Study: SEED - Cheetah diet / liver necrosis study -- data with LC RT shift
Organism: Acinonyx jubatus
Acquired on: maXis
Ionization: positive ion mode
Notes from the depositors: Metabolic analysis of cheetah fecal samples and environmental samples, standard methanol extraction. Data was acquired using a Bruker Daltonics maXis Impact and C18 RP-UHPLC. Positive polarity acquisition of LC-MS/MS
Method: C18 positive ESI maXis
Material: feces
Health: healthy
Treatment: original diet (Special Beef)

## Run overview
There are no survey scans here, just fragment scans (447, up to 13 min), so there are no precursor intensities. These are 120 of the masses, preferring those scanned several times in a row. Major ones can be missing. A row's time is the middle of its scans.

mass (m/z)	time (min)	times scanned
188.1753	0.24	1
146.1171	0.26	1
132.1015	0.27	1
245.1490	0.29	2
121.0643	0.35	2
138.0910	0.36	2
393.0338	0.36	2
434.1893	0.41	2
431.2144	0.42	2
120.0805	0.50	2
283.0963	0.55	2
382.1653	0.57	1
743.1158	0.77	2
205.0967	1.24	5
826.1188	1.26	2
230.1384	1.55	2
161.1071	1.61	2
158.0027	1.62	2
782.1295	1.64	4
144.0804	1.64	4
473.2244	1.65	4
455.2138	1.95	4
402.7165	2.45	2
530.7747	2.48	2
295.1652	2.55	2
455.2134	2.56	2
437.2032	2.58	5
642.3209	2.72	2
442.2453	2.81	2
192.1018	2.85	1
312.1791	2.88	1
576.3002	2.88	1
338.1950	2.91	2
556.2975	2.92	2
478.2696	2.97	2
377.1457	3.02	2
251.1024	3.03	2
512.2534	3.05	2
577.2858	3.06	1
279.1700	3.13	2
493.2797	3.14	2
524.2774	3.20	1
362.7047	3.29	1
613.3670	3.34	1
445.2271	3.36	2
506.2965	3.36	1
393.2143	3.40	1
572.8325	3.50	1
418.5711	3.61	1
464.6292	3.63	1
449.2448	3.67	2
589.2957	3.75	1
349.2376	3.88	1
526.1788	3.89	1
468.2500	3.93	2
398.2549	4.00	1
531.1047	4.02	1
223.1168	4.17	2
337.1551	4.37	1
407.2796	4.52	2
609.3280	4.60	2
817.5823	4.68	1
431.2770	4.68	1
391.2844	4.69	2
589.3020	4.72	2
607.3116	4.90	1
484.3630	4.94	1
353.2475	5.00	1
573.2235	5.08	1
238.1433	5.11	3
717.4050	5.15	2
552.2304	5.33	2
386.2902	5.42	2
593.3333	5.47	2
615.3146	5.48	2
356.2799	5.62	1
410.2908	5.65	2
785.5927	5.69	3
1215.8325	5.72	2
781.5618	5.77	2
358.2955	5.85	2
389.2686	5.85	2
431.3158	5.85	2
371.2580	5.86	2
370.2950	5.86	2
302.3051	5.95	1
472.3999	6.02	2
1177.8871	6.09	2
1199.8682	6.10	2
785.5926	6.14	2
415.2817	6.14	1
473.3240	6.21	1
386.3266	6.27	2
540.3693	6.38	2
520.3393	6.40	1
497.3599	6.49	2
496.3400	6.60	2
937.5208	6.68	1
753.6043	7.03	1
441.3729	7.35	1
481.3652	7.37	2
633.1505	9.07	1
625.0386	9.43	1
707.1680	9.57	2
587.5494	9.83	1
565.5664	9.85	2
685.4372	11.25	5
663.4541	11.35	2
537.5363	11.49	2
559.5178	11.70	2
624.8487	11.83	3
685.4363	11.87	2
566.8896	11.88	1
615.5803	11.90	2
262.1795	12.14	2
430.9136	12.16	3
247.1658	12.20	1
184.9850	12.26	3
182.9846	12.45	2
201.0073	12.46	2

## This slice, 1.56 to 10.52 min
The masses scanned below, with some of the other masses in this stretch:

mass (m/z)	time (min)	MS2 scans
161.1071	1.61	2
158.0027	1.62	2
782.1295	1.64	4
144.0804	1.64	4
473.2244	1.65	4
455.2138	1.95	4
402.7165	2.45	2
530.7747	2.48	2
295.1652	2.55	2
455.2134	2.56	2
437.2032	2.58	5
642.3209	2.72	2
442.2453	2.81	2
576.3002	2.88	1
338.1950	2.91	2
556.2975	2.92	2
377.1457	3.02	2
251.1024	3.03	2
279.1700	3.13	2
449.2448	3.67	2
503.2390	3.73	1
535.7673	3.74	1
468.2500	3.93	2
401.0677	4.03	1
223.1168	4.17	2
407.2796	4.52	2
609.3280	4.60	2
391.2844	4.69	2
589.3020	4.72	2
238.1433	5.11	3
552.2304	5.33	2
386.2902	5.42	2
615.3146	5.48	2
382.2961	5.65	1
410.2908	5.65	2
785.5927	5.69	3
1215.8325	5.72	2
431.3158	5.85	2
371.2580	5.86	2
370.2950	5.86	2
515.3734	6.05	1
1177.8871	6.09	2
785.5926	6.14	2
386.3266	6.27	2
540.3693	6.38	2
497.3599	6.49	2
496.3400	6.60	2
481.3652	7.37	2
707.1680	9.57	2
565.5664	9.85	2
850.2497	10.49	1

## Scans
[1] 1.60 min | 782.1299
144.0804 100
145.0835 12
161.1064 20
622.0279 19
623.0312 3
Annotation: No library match. No confident formula. Low-mass fragments fit 161.1064 C10H13N2+, 144.0804 C10H10N+.

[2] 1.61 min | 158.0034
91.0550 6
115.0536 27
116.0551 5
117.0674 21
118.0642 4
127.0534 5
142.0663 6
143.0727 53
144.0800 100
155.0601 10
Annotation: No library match. No confident formula.

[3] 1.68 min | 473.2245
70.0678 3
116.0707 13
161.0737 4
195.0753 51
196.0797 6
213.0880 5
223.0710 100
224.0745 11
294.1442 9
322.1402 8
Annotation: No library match. Formula candidates: C20H33N4O9+, score 0.08. Low-mass fragments fit 116.0707 C5H10NO2+.

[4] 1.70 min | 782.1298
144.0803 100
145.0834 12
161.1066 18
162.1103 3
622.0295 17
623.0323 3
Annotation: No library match. No confident formula. Low-mass fragments fit 161.1066 C10H13N2+, 144.0803 C10H10N+.

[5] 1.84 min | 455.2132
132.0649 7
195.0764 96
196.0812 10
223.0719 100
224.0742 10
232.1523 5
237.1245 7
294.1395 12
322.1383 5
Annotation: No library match. Formula candidates: C20H31N4O8+, score 0.17. Low-mass fragments fit 132.0649 C5H10NO3+.

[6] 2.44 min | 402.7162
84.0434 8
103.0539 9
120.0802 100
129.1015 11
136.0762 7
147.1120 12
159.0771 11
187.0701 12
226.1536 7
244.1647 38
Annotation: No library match. No confident formula. Low-mass fragments fit 147.1120 C6H15N2O2+, 120.0802 C8H10N+, 103.0539 C8H7+, 84.0434 C4H6NO+.

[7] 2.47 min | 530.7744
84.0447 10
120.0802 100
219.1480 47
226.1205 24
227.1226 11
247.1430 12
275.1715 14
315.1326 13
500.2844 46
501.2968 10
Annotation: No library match. No confident formula. Low-mass fragments fit 120.0802 C8H10N+, 84.0447 C4H6NO+.

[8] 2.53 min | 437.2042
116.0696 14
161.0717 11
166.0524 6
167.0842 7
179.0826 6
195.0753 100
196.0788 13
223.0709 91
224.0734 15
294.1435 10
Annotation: Tentative composition C20H29N4O7+.
Assigned peaks:
- 294.1435 C14H20N3O4+ loss of C6H9NO3
- 223.0709 C10H11N2O4+
- 195.0753 C9H11N2O3+
- 167.0842 C13H11+
- 116.0696 C5H10NO2+

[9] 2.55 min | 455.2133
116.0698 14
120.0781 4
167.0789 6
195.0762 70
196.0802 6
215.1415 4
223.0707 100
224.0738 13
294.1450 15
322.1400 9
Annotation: Tentative composition C20H31N4O8+. The call may need more than this one scan.
Assigned peaks:
- 322.1400 C15H20N3O5+ loss of C5H11NO3
- 294.1450 C14H20N3O4+ loss of C6H11NO4
- 223.0707 C10H11N2O4+
- 195.0762 C9H11N2O3+
- 116.0698 C5H10NO2+

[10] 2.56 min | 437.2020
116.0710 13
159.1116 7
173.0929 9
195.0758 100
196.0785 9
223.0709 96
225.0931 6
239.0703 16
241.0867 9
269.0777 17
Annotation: Tentative composition C20H29N4O7+. This scan alone may not settle the call.
Assigned peaks:
- 239.0703 C15H11O3+
- 223.0709 C10H11N2O4+
- 195.0758 C9H11N2O3+
- 159.1116 C7H15N2O2+
- 116.0710 C5H10NO2+

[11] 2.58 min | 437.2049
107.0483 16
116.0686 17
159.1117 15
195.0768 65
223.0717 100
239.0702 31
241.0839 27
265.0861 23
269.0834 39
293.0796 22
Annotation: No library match. No confident formula.

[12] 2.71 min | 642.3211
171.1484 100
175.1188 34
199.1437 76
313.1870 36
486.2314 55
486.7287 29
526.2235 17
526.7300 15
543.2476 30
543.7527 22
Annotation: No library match. No confident formula.

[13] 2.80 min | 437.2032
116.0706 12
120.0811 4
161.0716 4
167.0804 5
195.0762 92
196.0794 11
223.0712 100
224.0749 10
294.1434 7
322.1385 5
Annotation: Tentative composition C20H29N4O7+.
Assigned peaks:
- 322.1385 C15H20N3O5+ loss of C5H9NO2
- 294.1434 C14H20N3O4+ loss of C6H9NO3
- 223.0712 C10H11N2O4+
- 195.0762 C9H11N2O3+
- 167.0804 C8H11N2O2+
- 161.0716 C9H9N2O+
- 116.0706 C5H10NO2+

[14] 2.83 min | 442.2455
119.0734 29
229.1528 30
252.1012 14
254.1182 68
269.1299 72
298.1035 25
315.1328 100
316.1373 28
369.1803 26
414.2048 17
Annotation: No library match. No confident formula.

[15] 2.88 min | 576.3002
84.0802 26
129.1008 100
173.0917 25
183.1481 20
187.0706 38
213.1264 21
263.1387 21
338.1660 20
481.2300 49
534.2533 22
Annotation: Tentative composition C23H42N7O10+. The call may need more than this one scan.
Assigned peaks:
- 534.2533 C20H36N7O10+ loss of C3H6
- 481.2300 C22H33N4O8+
- 338.1660 C11H24N5O7+
- 263.1387 C14H19N2O3+
- 213.1264 C15H17O+
- 187.0706 C7H11N2O4+
- 183.1481 C10H19N2O+
- 173.0917 C7H13N2O3+
- 84.0802 C5H10N+

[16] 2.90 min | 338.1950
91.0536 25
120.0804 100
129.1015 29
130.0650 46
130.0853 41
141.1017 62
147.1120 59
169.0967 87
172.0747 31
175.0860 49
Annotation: Tentative composition C16H29NNaO5+. This ion alone may not settle the call. Some main peaks are unassigned, so the spectrum may be mixed.

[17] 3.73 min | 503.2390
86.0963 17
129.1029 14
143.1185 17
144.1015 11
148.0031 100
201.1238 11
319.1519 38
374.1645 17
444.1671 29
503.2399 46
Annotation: Ion C21H40N2NaO8S+, likely [M+Na]+ of C21H40N2O8S; structure open.
Chance of each structure for C21H40N2O8S [M+Na]+:
- C[N+](C)(C)CC(CC(=O)[O-])OC(=O)CCCCCCCCCCC(=O)NCCS(=O)(=O)O (in silico): 0.22
- other: 0.78
Assigned peaks:
- 503.2399 C21H40N2NaO8S+ precursor
- 444.1671 C18H31NNaO8S+ loss of C3H9N
- 144.1015 C7H14NO2+
- 143.1185 C7H15N2O+
- 129.1029 C6H13N2O+
- 86.0963 C5H12N+

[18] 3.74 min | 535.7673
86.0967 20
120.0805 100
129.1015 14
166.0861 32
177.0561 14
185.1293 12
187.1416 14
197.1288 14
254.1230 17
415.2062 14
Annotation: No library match. No confident formula. Low-mass fragments fit 120.0805 C8H10N+, 86.0967 C5H12N+.

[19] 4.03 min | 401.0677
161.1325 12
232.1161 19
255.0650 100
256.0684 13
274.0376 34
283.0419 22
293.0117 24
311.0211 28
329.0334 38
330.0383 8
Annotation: Likely siloxane background ion. This scan alone may not settle the call.

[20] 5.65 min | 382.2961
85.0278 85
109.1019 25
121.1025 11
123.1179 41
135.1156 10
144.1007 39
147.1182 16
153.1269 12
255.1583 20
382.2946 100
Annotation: Tentative composition C22H40NO4+. This scan alone may not settle the call.
Assigned peaks:
- 382.2946 C22H40NO4+ precursor
- 255.1583 C14H23O4+ loss of C8H17N
- 153.1269 C10H17O+
- 144.1007 C7H14NO2+
- 135.1156 C10H15+
- 109.1019 C8H13+
- 85.0278 C4H5O2+

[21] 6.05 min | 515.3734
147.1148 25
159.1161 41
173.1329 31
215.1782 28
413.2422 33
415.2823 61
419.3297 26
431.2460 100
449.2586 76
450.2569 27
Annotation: Tentative composition C32H51O5+.

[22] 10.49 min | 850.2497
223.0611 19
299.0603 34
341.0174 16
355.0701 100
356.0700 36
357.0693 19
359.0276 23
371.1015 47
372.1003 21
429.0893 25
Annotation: Likely siloxane background ion.

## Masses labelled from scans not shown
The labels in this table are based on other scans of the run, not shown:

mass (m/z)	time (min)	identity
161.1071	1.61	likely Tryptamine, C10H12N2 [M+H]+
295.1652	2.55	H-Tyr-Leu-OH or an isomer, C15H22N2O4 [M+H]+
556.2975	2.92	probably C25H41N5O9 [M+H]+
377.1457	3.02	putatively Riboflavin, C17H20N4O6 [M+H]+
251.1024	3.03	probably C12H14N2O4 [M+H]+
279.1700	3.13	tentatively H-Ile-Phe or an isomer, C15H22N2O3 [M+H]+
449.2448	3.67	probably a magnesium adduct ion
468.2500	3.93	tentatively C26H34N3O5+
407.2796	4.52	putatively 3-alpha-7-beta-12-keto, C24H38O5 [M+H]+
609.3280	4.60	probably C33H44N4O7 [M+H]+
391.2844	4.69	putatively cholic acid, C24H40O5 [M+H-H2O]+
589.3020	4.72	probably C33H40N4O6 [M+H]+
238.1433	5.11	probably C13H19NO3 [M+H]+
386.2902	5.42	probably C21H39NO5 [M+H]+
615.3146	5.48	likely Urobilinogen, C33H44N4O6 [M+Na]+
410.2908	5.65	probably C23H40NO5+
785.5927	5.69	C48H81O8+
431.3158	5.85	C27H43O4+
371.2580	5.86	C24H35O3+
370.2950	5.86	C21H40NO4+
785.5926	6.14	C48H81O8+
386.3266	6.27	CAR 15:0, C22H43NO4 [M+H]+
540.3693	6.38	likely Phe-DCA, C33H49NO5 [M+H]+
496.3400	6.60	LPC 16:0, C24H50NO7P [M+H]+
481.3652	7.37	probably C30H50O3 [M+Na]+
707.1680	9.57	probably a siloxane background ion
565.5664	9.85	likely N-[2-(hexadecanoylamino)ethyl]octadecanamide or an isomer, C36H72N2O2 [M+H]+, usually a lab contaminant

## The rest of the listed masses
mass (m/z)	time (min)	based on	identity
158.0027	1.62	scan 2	unlabelled
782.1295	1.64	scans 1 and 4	unlabelled
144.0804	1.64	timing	probably [M+H-NH3]+ of the molecule that gives 161.1071 (likely Tryptamine)
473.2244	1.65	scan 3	unlabelled
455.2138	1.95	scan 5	unlabelled
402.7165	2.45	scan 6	unlabelled
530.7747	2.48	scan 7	unlabelled
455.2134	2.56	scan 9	tentatively C20H31N4O8+
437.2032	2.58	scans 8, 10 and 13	tentatively C20H29N4O7+
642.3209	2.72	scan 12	unlabelled
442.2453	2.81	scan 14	unlabelled
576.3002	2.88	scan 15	tentatively C23H42N7O10+
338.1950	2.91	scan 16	tentatively C16H29NNaO5+ (the spectrum may be mixed)
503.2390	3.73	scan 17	probably C21H40N2O8S [M+Na]+
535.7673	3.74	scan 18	unlabelled
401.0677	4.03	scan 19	probably a siloxane background ion
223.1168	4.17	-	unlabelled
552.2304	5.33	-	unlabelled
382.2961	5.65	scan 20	tentatively C22H40NO4+
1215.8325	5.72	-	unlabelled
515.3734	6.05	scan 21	tentatively C32H51O5+
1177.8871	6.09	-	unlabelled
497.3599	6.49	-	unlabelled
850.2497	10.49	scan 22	probably a siloxane background ion

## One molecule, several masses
- At 1.61 min, 2 masses probably come from one molecule, likely Tryptamine (C10H12N2): 161.1071 [M+H]+ and 144.0804 [M+H-NH3]+.